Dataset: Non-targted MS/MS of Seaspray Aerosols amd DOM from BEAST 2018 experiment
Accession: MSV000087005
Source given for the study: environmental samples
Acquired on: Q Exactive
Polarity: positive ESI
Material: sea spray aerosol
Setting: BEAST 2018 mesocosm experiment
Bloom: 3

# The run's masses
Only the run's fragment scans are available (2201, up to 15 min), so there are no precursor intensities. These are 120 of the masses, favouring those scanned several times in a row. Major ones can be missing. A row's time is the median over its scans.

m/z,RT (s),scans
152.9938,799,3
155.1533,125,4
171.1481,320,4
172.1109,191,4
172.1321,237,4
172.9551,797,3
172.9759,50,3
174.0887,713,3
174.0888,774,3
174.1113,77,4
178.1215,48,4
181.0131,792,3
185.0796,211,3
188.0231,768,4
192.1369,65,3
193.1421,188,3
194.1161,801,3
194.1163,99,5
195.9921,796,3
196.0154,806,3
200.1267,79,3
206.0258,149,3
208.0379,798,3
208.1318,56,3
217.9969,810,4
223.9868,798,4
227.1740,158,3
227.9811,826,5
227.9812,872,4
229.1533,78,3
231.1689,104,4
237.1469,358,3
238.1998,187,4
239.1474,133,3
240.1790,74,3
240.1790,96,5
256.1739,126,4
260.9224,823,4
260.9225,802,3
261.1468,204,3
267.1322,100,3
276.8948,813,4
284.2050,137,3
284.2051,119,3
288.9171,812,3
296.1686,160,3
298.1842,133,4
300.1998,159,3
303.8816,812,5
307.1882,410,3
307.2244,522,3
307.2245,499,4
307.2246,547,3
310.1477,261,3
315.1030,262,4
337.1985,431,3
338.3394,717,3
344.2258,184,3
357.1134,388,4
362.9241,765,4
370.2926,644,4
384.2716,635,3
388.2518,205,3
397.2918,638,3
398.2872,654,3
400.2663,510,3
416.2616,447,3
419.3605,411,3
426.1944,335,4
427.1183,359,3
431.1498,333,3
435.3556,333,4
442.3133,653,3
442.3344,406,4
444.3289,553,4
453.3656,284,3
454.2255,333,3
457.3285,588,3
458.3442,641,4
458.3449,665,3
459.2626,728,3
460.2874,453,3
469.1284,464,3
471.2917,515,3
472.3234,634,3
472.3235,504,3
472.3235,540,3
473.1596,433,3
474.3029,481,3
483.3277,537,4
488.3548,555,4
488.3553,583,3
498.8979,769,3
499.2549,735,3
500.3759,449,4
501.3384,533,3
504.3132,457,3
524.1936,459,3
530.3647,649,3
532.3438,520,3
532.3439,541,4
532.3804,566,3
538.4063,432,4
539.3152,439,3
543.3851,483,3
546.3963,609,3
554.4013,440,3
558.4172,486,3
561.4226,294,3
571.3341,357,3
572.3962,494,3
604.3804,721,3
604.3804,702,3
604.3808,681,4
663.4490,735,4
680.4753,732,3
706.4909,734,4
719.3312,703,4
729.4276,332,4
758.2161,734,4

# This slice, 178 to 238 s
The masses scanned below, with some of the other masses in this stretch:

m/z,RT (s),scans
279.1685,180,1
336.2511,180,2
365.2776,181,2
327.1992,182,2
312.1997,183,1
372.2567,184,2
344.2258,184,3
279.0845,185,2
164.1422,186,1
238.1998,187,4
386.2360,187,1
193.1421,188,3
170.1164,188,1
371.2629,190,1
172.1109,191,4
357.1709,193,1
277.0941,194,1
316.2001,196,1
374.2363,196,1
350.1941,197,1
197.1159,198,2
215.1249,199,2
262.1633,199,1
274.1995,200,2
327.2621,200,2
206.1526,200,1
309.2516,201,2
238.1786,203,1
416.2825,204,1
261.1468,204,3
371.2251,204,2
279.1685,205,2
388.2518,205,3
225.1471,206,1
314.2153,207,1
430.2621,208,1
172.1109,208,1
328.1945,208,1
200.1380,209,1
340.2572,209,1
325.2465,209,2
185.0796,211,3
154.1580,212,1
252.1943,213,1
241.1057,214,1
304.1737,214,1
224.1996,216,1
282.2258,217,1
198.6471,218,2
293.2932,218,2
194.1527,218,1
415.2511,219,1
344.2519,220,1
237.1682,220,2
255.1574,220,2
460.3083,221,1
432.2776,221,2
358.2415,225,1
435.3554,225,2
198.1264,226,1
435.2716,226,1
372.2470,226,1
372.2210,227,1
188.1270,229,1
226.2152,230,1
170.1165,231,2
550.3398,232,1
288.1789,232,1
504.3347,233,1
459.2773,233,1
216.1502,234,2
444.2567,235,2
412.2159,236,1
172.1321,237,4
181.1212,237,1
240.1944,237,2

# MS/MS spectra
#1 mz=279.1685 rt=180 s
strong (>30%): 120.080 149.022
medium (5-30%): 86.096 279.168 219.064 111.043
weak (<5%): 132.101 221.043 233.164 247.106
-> C15H23N2O3+; most likely C15H22N2O3 as [M+H]+. No structure assigned. Confidence 0.92.
Possible structures for C15H22N2O3 [M+H]+ (probability): H-Leu-Phe-OH, CC(C)CC(N)C(=O)NC(Cc1ccccc1)C(=O)O 0.12; H-Phe-Leu-OH, CC(C)CC(NC(=O)C(N)Cc1ccccc1)C(=O)O 0.06; H-Ile-Phe, CCC(C)C(N)C(=O)NC(Cc1ccccc1)C(=O)O 0.05; Phenylalanylisoleucine, CCC(C)C(NC(=O)C(N)Cc1ccccc1)C(=O)O 0.03; not listed 0.74
Peak assignments: 279.168 C15H23N2O3+ precursor; 149.022 C8H5O3+; 132.101 C6H14NO2+; 120.080 C8H10N+; 111.043 C6H7O2+; 86.096 C5H12N+

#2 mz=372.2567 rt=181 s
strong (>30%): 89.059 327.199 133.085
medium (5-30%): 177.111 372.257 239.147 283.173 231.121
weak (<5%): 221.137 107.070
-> C16H38NO8+; most likely C16H34O8 as [M+NH4]+. No structure assigned. Confidence 0.95. Class: Organooxygen compounds.
Possible structures for C16H34O8 [M+NH4]+ (probability): CCOCCOCCOCCOCCOCCOCCOCCO 0.20; not listed 0.80
Peak assignments: 372.257 C16H38NO8+ precursor; 327.199 C14H31O8+; 283.173 C12H27O7+; 239.147 C10H23O6+; 177.111 C8H17O4+; 133.085 C6H13O3+; 89.059 C4H9O2+

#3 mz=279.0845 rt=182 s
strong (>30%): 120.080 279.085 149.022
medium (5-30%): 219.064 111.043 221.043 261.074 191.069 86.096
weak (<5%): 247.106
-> Neutral losses: H2O to 261.074, C2H4O2 to 219.064. Small ions: 120.080 C8H10N+, 111.043 C6H7O2+, 86.096 C5H12N+.

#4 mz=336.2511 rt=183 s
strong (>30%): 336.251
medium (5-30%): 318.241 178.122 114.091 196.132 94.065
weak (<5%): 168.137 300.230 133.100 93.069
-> Ion formula C20H34NO3+; adduct and structure open. Confidence 1.00.
Peak assignments: 336.251 C20H34NO3+ precursor; 318.241 C20H32NO2+; 300.230 C20H30NO+; 196.132 C11H18NO2+; 178.122 C11H16NO+; 168.137 C10H18NO+; 133.100 C10H13+; 114.091 C6H12NO+; 94.065 C6H8N+; 93.069 C7H9+

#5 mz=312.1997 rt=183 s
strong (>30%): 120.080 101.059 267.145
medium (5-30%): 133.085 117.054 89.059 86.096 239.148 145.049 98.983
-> Ion formula C13H30NO7+; adduct and structure open. Confidence 1.00.
Peak assignments: 239.148 C10H23O6+; 145.049 C6H9O4+; 133.085 C6H13O3+; 117.054 C5H9O3+; 101.059 C5H9O2+; 89.059 C4H9O2+

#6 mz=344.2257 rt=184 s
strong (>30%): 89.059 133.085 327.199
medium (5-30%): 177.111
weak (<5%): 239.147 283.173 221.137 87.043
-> [M+NH4]+ of C14H30O8: heptaethylene glycol, OCCOCCOCCOCCOCCOCCOCCO. Confidence 0.96.
Possible structures for C14H30O8 [M+NH4]+ (probability): heptaethylene glycol, OCCOCCOCCOCCOCCOCCOCCO 0.96; not listed 0.04
Peak assignments: 327.199 C14H31O8+; 177.111 C8H17O4+ from *CCOCCOCCOCCO; 133.085 C6H13O3+ from *CCOCCOCCO; 89.059 C4H9O2+ from *CCOCCO

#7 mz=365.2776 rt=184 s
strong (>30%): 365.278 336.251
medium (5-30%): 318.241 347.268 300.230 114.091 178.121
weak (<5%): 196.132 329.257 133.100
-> C21H37N2O3+; most likely C21H36N2O3 as [M+H]+. No structure assigned. Confidence 0.88.
Peak assignments: 365.278 C21H37N2O3+ precursor; 347.268 C21H35N2O2+; 336.251 C20H34NO3+; 329.257 C21H33N2O+; 318.241 C20H32NO2+; 300.230 C20H30NO+; 196.132 C11H18NO2+; 178.121 C11H16NO+; 133.100 C10H13+; 114.091 C6H12NO+

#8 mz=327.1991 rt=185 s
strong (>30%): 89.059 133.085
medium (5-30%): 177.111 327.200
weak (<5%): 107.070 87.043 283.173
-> Comes out with scan 6, and together they fit one molecule, C14H30O8, as [M+NH4]+ there and [M+H]+ here. So this ion is probably C14H31O8+.
Peak assignments: 327.200 C14H31O8+ precursor; 177.111 C8H17O4+; 133.085 C6H13O3+; 89.059 C4H9O2+

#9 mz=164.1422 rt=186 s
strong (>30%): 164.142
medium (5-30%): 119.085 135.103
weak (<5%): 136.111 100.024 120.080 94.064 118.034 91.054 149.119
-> C11H18N+; most likely C11H17N as [M+H]+. No structure assigned. Confidence 0.97.
Peak assignments: 164.142 C11H18N+ precursor; 136.111 C9H14N+; 135.103 C9H13N+•; 120.080 C8H10N+; 119.085 C9H11+; 94.064 C6H8N+; 91.054 C7H7+

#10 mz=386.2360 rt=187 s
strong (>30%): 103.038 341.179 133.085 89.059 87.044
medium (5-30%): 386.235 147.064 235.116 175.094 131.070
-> C16H36NO9+; most likely C16H32O9 as [M+NH4]+. No structure assigned. Confidence 0.97.
Possible structures for C16H32O9 [M+NH4]+ (probability): CCOC(=O)COCCOCCOCCOCCOCCOCCO 0.14; not listed 0.86
Peak assignments: 386.235 C16H36NO9+ precursor; 341.179 C14H29O9+; 147.064 C6H11O4+; 133.085 C6H13O3+; 131.070 C6H11O3+; 103.038 C4H7O3+; 89.059 C4H9O2+; 87.044 C4H7O2+

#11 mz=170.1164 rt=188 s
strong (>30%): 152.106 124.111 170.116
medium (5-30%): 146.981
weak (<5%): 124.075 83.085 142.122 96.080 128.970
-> Ion formula C9H16NO2+; adduct and structure open. Confidence 1.00.
Peak assignments: 170.116 C9H16NO2+ precursor; 152.106 C9H14NO+; 124.111 C8H14N+

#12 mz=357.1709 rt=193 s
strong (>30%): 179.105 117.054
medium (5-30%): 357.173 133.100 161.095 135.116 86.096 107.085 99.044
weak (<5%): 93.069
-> Small ions: 135.116 C10H15+, 133.100 C10H13+, 117.054 C5H9O3+, 107.085 C8H11+, 99.044 C5H7O2+, 86.096 C5H12N+.

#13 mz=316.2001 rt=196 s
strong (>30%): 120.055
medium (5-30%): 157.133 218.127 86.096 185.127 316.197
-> Formula only (level 4): C18H25N3O2, [M+H]+.
Peak assignments: 316.197 C18H26N3O2+ precursor; 218.127 C12H16N3O+; 185.127 C9H17N2O2+; 157.133 C8H17N2O+; 120.055 C6H6N3+; 86.096 C5H12N+

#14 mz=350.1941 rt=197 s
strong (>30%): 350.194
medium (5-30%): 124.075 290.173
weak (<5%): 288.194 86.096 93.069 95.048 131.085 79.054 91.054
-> Ion formula probably C19H28NO5+. Confidence 0.86.
Peak assignments: 350.194 C19H28NO5+ precursor; 290.173 C17H24NO3+; 288.194 C18H26NO2+; 131.085 C10H11+; 124.075 C7H10NO+; 95.048 C6H7O+; 93.069 C7H9+; 91.054 C7H7+; 86.096 C5H12N+; 79.054 C6H7+

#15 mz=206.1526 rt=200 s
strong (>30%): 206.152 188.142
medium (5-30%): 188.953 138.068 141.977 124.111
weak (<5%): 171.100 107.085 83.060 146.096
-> Ion formula C13H20NO+; adduct and structure open. Confidence 0.92.
Peak assignments: 206.152 C13H20NO+ precursor; 188.142 C13H18N+; 146.096 C10H12N+; 124.111 C8H14N+; 107.085 C8H11+

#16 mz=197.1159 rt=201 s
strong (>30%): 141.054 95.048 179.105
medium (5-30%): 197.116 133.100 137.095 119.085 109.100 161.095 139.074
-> Ion formula C11H17O3+; adduct and structure open. Confidence 1.00.
Peak assignments: 197.116 C11H17O3+ precursor; 179.105 C11H15O2+; 161.095 C11H13O+; 141.054 C7H9O3+; 139.074 C8H11O2+; 137.095 C9H13O+; 133.100 C10H13+; 119.085 C9H11+; 109.100 C8H13+; 95.048 C6H7O+

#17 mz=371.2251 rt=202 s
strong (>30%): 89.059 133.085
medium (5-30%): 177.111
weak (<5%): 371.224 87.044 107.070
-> Ion formula C16H35O9+; adduct and structure open. Confidence 0.99.
Peak assignments: 371.224 C16H35O9+ precursor; 177.111 C8H17O4+; 133.085 C6H13O3+; 89.059 C4H9O2+

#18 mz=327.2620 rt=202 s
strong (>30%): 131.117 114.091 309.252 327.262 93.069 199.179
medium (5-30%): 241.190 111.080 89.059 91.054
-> C18H35N2O3+; most likely C18H34N2O3 as [M+H]+. No structure assigned. Confidence 0.76.
Peak assignments: 327.262 C18H35N2O3+ precursor; 309.252 C18H33N2O2+; 241.190 C13H25N2O2+; 199.179 C11H23N2O+; 131.117 C6H15N2O+; 114.091 C6H12NO+; 111.080 C7H11O+; 93.069 C7H9+; 91.054 C7H7+

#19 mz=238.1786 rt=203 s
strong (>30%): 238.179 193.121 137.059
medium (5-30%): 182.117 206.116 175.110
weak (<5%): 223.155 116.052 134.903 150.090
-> C14H24NO2+; most likely C14H23NO2 as [M+H]+. No structure assigned. Confidence 0.71.
Peak assignments: 238.179 C14H24NO2+ precursor; 223.155 C13H21NO2+•; 193.121 C12H17O2+; 182.117 C10H16NO2+; 175.110 C12H15O+; 150.090 C9H12NO+; 137.059 C8H9O2+

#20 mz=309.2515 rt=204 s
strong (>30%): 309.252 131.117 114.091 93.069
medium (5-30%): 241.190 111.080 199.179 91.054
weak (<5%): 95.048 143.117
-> Appears at about the same time as scan 18, and the two masses fit one molecule, C18H34N2O3, as [M+H]+ there and [M+H-H2O]+ here. That would make the ion C18H33N2O2+.
Peak assignments: 309.252 C18H33N2O2+ precursor; 241.190 C13H25N2O2+; 199.179 C11H23N2O+; 143.117 C7H15N2O+; 131.117 C6H15N2O+; 114.091 C6H12NO+; 111.080 C7H11O+; 95.048 C6H7O+; 93.069 C7H9+; 91.054 C7H7+

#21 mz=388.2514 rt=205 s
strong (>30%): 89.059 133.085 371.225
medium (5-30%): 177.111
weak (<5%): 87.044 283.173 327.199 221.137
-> [M+NH4]+ of C16H34O9: Octaethylene glycol, OCCOCCOCCOCCOCCOCCOCCOCCO. Confidence 0.91.
Possible structures for C16H34O9 [M+NH4]+ (probability): Octaethylene glycol, OCCOCCOCCOCCOCCOCCOCCOCCO 0.91; not listed 0.09
Peak assignments: 371.225 C16H35O9+; 177.111 C8H17O4+ from *CCOCCOCCOCCO; 133.085 C6H13O3+ from *CCOCCOCCO; 89.059 C4H9O2+ from *CCOCCO; 87.044 C4H7O2+

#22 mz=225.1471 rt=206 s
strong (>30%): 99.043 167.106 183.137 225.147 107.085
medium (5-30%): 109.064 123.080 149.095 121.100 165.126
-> Ion formula C13H21O3+; adduct and structure open. Confidence 1.00.
Peak assignments: 225.147 C13H21O3+ precursor; 183.137 C11H19O2+; 167.106 C10H15O2+; 165.126 C11H17O+; 149.095 C10H13O+; 123.080 C8H11O+; 121.100 C9H13+; 109.064 C7H9O+; 107.085 C8H11+; 99.043 C5H7O2+

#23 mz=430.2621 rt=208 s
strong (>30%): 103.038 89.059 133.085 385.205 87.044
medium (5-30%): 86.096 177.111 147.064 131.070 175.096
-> Ion formula C18H40NO10+; adduct and structure open. Confidence 0.97.
Peak assignments: 385.205 C16H33O10+; 177.111 C8H17O4+; 175.096 C8H15O4+; 147.064 C6H11O4+; 133.085 C6H13O3+; 131.070 C6H11O3+; 103.038 C4H7O3+; 89.059 C4H9O2+; 87.044 C4H7O2+

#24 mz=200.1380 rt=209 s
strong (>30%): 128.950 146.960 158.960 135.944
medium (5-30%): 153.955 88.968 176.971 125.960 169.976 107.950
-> Likely inorganic or metal-containing ion. Confidence 0.80.

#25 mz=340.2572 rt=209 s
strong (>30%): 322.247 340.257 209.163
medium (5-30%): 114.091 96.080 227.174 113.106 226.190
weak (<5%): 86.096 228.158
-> Likely O=C1CCCCCNC(=O)CCCCCNC(=O)CCCCCN1 (C18H33N3O3, [M+H]+). Confidence 0.75.
Possible structures for C18H33N3O3 [M+H]+ (probability): O=C1CCCCCNC(=O)CCCCCNC(=O)CCCCCN1 0.75; not listed 0.25
Peak assignments: 340.257 C18H34N3O3+ precursor; 322.247 C18H32N3O2+; 227.174 C12H23N2O2+; 226.190 C12H24N3O+; 209.163 C12H21N2O+; 114.091 C6H12NO+; 113.106 C6H13N2+; 96.080 C6H10N+

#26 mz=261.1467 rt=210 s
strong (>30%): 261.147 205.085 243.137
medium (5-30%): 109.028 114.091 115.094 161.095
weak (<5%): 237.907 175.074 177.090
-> Ion formula C16H21O3+; adduct and structure open. Confidence 1.00.
Peak assignments: 261.147 C16H21O3+ precursor; 243.137 C16H19O2+; 205.085 C12H13O3+; 177.090 C11H13O2+; 175.074 C11H11O2+; 161.095 C11H13O+; 109.028 C6H5O2+

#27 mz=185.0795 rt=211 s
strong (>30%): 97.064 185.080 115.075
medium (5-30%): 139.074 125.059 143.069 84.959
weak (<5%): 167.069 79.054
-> Ion formula C9H13O4+; adduct and structure open. Confidence 0.99.
Peak assignments: 185.080 C9H13O4+ precursor; 143.069 C7H11O3+; 139.074 C8H11O2+; 125.059 C7H9O2+; 115.075 C6H11O2+; 97.064 C6H9O+

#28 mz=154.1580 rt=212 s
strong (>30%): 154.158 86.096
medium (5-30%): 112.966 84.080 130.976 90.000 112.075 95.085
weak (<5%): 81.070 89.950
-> Ion formula C10H20N+; adduct and structure open.

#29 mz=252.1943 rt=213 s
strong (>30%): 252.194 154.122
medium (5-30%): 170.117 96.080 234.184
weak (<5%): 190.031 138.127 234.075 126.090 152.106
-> Ion formula C15H26NO2+; adduct and structure open. Confidence 0.99.
Peak assignments: 252.194 C15H26NO2+ precursor; 234.184 C15H24NO+; 170.117 C9H16NO2+; 154.122 C9H16NO+; 96.080 C6H10N+

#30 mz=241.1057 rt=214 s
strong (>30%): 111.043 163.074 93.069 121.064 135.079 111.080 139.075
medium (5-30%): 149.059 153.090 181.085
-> Ion formula C12H17O5+; adduct and structure open. Confidence 1.00.
Peak assignments: 181.085 C10H13O3+; 163.074 C10H11O2+; 153.090 C9H13O2+; 149.059 C9H9O2+; 139.075 C8H11O2+; 135.079 C9H11O+; 121.064 C8H9O+; 111.080 C7H11O+; 111.043 C6H7O2+; 93.069 C7H9+

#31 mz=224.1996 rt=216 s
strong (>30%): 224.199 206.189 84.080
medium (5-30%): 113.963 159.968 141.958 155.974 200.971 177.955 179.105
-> C14H26NO+; most likely C14H25NO as [M+H]+. No structure assigned. Confidence 0.85.
Peak assignments: 224.199 C14H26NO+ precursor; 206.189 C14H24N+; 84.080 C5H10N+

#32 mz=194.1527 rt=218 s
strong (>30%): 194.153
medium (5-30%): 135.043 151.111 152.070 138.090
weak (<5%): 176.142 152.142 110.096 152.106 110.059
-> Ion formula probably C12H20NO+. This spectrum alone may not be enough to confirm it. Confidence 0.76.
Peak assignments: 194.153 C12H20NO+ precursor; 176.142 C12H18N+; 152.142 C10H18N+; 152.106 C9H14NO+; 151.111 C10H15O+; 138.090 C8H12NO+; 110.096 C7H12N+; 110.059 C6H8NO+

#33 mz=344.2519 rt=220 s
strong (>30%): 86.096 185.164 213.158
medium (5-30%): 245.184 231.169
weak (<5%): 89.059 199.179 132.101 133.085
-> [M+H]+ of C17H33N3O4; a weak lead is Val-Leu-Ile, CCC(C)C(NC(=O)C(CC(C)C)NC(=O)C(N)C(C)C)C(=O)O or something close to it. Confidence 0.51. Class: Polypeptides.
Peak assignments: 245.184 C12H25N2O3+; 231.169 C11H23N2O3+; 213.158 C11H21N2O2+; 185.164 C10H21N2O+; 86.096 C5H12N+

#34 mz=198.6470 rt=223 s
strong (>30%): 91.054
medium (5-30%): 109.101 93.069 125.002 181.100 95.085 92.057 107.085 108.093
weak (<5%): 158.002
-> Not annotated.

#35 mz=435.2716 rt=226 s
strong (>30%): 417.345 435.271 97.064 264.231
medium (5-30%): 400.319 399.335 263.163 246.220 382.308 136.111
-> Small ions: 136.111 C9H14N+, 97.064 C6H9O+.

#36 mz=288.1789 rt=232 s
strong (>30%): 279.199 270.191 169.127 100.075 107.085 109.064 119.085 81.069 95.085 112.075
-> Small ions: 119.085 C9H11+, 112.075 C6H10NO+, 109.064 C7H9O+, 107.085 C8H11+, 100.075 C5H10NO+, 95.085 C7H11+, 81.069 C6H9+.

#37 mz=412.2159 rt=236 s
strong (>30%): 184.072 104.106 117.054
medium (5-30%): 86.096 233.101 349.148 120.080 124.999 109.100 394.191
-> Small ions: 120.080 C8H10N+, 117.054 C5H9O3+, 109.100 C8H13+, 104.106 C5H14NO+, 86.096 C5H12N+.

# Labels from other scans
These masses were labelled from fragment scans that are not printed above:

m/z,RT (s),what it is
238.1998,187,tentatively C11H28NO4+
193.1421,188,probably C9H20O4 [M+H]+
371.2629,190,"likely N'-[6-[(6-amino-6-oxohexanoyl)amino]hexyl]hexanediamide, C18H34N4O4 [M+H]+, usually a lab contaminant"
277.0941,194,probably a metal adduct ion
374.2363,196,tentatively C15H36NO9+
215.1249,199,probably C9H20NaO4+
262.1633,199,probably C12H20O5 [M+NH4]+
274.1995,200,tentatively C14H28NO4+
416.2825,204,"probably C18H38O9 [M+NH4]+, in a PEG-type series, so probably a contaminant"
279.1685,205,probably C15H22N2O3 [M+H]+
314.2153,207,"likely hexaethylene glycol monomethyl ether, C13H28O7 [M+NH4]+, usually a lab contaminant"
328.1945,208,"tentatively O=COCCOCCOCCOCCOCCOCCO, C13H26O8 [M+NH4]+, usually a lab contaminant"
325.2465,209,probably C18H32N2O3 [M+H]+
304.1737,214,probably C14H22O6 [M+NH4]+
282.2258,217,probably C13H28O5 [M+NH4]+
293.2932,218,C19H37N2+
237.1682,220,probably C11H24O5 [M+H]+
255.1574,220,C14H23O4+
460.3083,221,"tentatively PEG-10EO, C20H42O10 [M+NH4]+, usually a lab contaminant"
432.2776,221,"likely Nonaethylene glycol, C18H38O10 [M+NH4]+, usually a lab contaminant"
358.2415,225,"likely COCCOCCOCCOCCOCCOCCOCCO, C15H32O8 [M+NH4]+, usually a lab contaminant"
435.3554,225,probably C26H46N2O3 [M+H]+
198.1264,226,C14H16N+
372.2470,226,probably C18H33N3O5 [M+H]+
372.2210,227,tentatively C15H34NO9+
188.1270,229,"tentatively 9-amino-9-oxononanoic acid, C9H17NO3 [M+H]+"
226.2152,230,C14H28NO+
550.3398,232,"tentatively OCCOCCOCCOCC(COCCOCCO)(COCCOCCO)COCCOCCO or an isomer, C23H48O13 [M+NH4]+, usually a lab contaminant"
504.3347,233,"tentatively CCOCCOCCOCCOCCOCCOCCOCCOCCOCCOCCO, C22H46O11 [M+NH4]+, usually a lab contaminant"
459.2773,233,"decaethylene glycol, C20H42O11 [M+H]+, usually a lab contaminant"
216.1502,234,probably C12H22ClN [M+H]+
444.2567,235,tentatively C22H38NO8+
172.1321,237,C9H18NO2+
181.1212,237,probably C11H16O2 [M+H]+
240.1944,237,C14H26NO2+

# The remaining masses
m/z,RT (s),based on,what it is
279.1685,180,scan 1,probably C15H22N2O3 [M+H]+
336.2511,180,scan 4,C20H34NO3+
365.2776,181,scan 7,probably C21H36N2O3 [M+H]+
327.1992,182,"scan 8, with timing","probably [M+H]+ of the molecule that gives 344.2258 (heptaethylene glycol), usually a lab contaminant"
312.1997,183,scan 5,C13H30NO7+
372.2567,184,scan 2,"probably C16H34O8 [M+NH4]+, in a PEG-type series, so probably a contaminant"
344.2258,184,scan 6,"heptaethylene glycol, C14H30O8 [M+NH4]+, usually a lab contaminant"
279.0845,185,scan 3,unassigned
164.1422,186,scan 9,probably C11H17N [M+H]+
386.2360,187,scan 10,"probably C16H32O9 [M+NH4]+, in a PEG-type series, so probably a contaminant"
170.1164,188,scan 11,C9H16NO2+
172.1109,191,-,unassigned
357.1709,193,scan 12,unassigned
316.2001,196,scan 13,probably C18H25N3O2 [M+H]+
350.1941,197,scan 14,tentatively C19H28NO5+
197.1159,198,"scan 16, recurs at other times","C11H17O3+ (perhaps background, or a peak's tail)"
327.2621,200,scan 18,probably C18H34N2O3 [M+H]+
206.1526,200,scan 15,C13H20NO+
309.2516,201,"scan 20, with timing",probably [M+H-H2O]+ of the molecule that gives 327.2621 (C18H34N2O3)
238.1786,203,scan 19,probably C14H23NO2 [M+H]+
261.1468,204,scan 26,C16H21O3+
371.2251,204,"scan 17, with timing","probably [M+H]+ of the molecule that gives 388.2518 (Octaethylene glycol), usually a lab contaminant"
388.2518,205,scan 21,"Octaethylene glycol, C16H34O9 [M+NH4]+, usually a lab contaminant"
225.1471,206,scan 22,C13H21O3+
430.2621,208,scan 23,"C18H40NO10+, in a PEG-type series, so probably a contaminant"
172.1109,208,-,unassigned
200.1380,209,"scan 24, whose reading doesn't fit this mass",unassigned
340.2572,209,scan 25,"likely O=C1CCCCCNC(=O)CCCCCNC(=O)CCCCCN1, C18H33N3O3 [M+H]+, usually a lab contaminant"
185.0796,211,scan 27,C9H13O4+
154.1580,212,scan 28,probably C10H20N+
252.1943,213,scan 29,C15H26NO2+
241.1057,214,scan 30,C12H17O5+
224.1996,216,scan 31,probably C14H25NO [M+H]+
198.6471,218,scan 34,unassigned
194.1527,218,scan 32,tentatively C12H20NO+
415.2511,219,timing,"probably [M+H]+ of the molecule that gives 432.2776 (likely Nonaethylene glycol), usually a lab contaminant"
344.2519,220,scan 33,"tentatively Val-Leu-Ile or an isomer, C17H33N3O4 [M+H]+"
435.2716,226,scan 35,unassigned
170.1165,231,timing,probably [M+H-H2O]+ of the molecule that gives 188.1270 (tentatively 9-amino-9-oxononanoic acid)
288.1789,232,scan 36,unassigned
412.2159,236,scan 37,unassigned

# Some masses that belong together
- At 184 s, 2 masses probably come from one molecule, heptaethylene glycol (C14H30O8), usually a lab contaminant: 344.2258 [M+NH4]+ and 327.1992 [M+H]+.
- At 200 s, 2 masses probably come from one molecule, C18H34N2O3: 327.2621 [M+H]+ and 309.2516 [M+H-H2O]+.
- At 205 s, 2 masses probably come from one molecule, Octaethylene glycol (C16H34O9), usually a lab contaminant: 388.2518 [M+NH4]+ and 371.2251 [M+H]+.
- At 221 s, 2 masses probably come from one molecule, likely Nonaethylene glycol (C18H38O10), usually a lab contaminant: 432.2776 [M+NH4]+ and 415.2511 [M+H]+.
- At 229 s, 2 masses probably come from one molecule, tentatively 9-amino-9-oxononanoic acid (C9H17NO3): 188.1270 [M+H]+ and 170.1165 [M+H-H2O]+.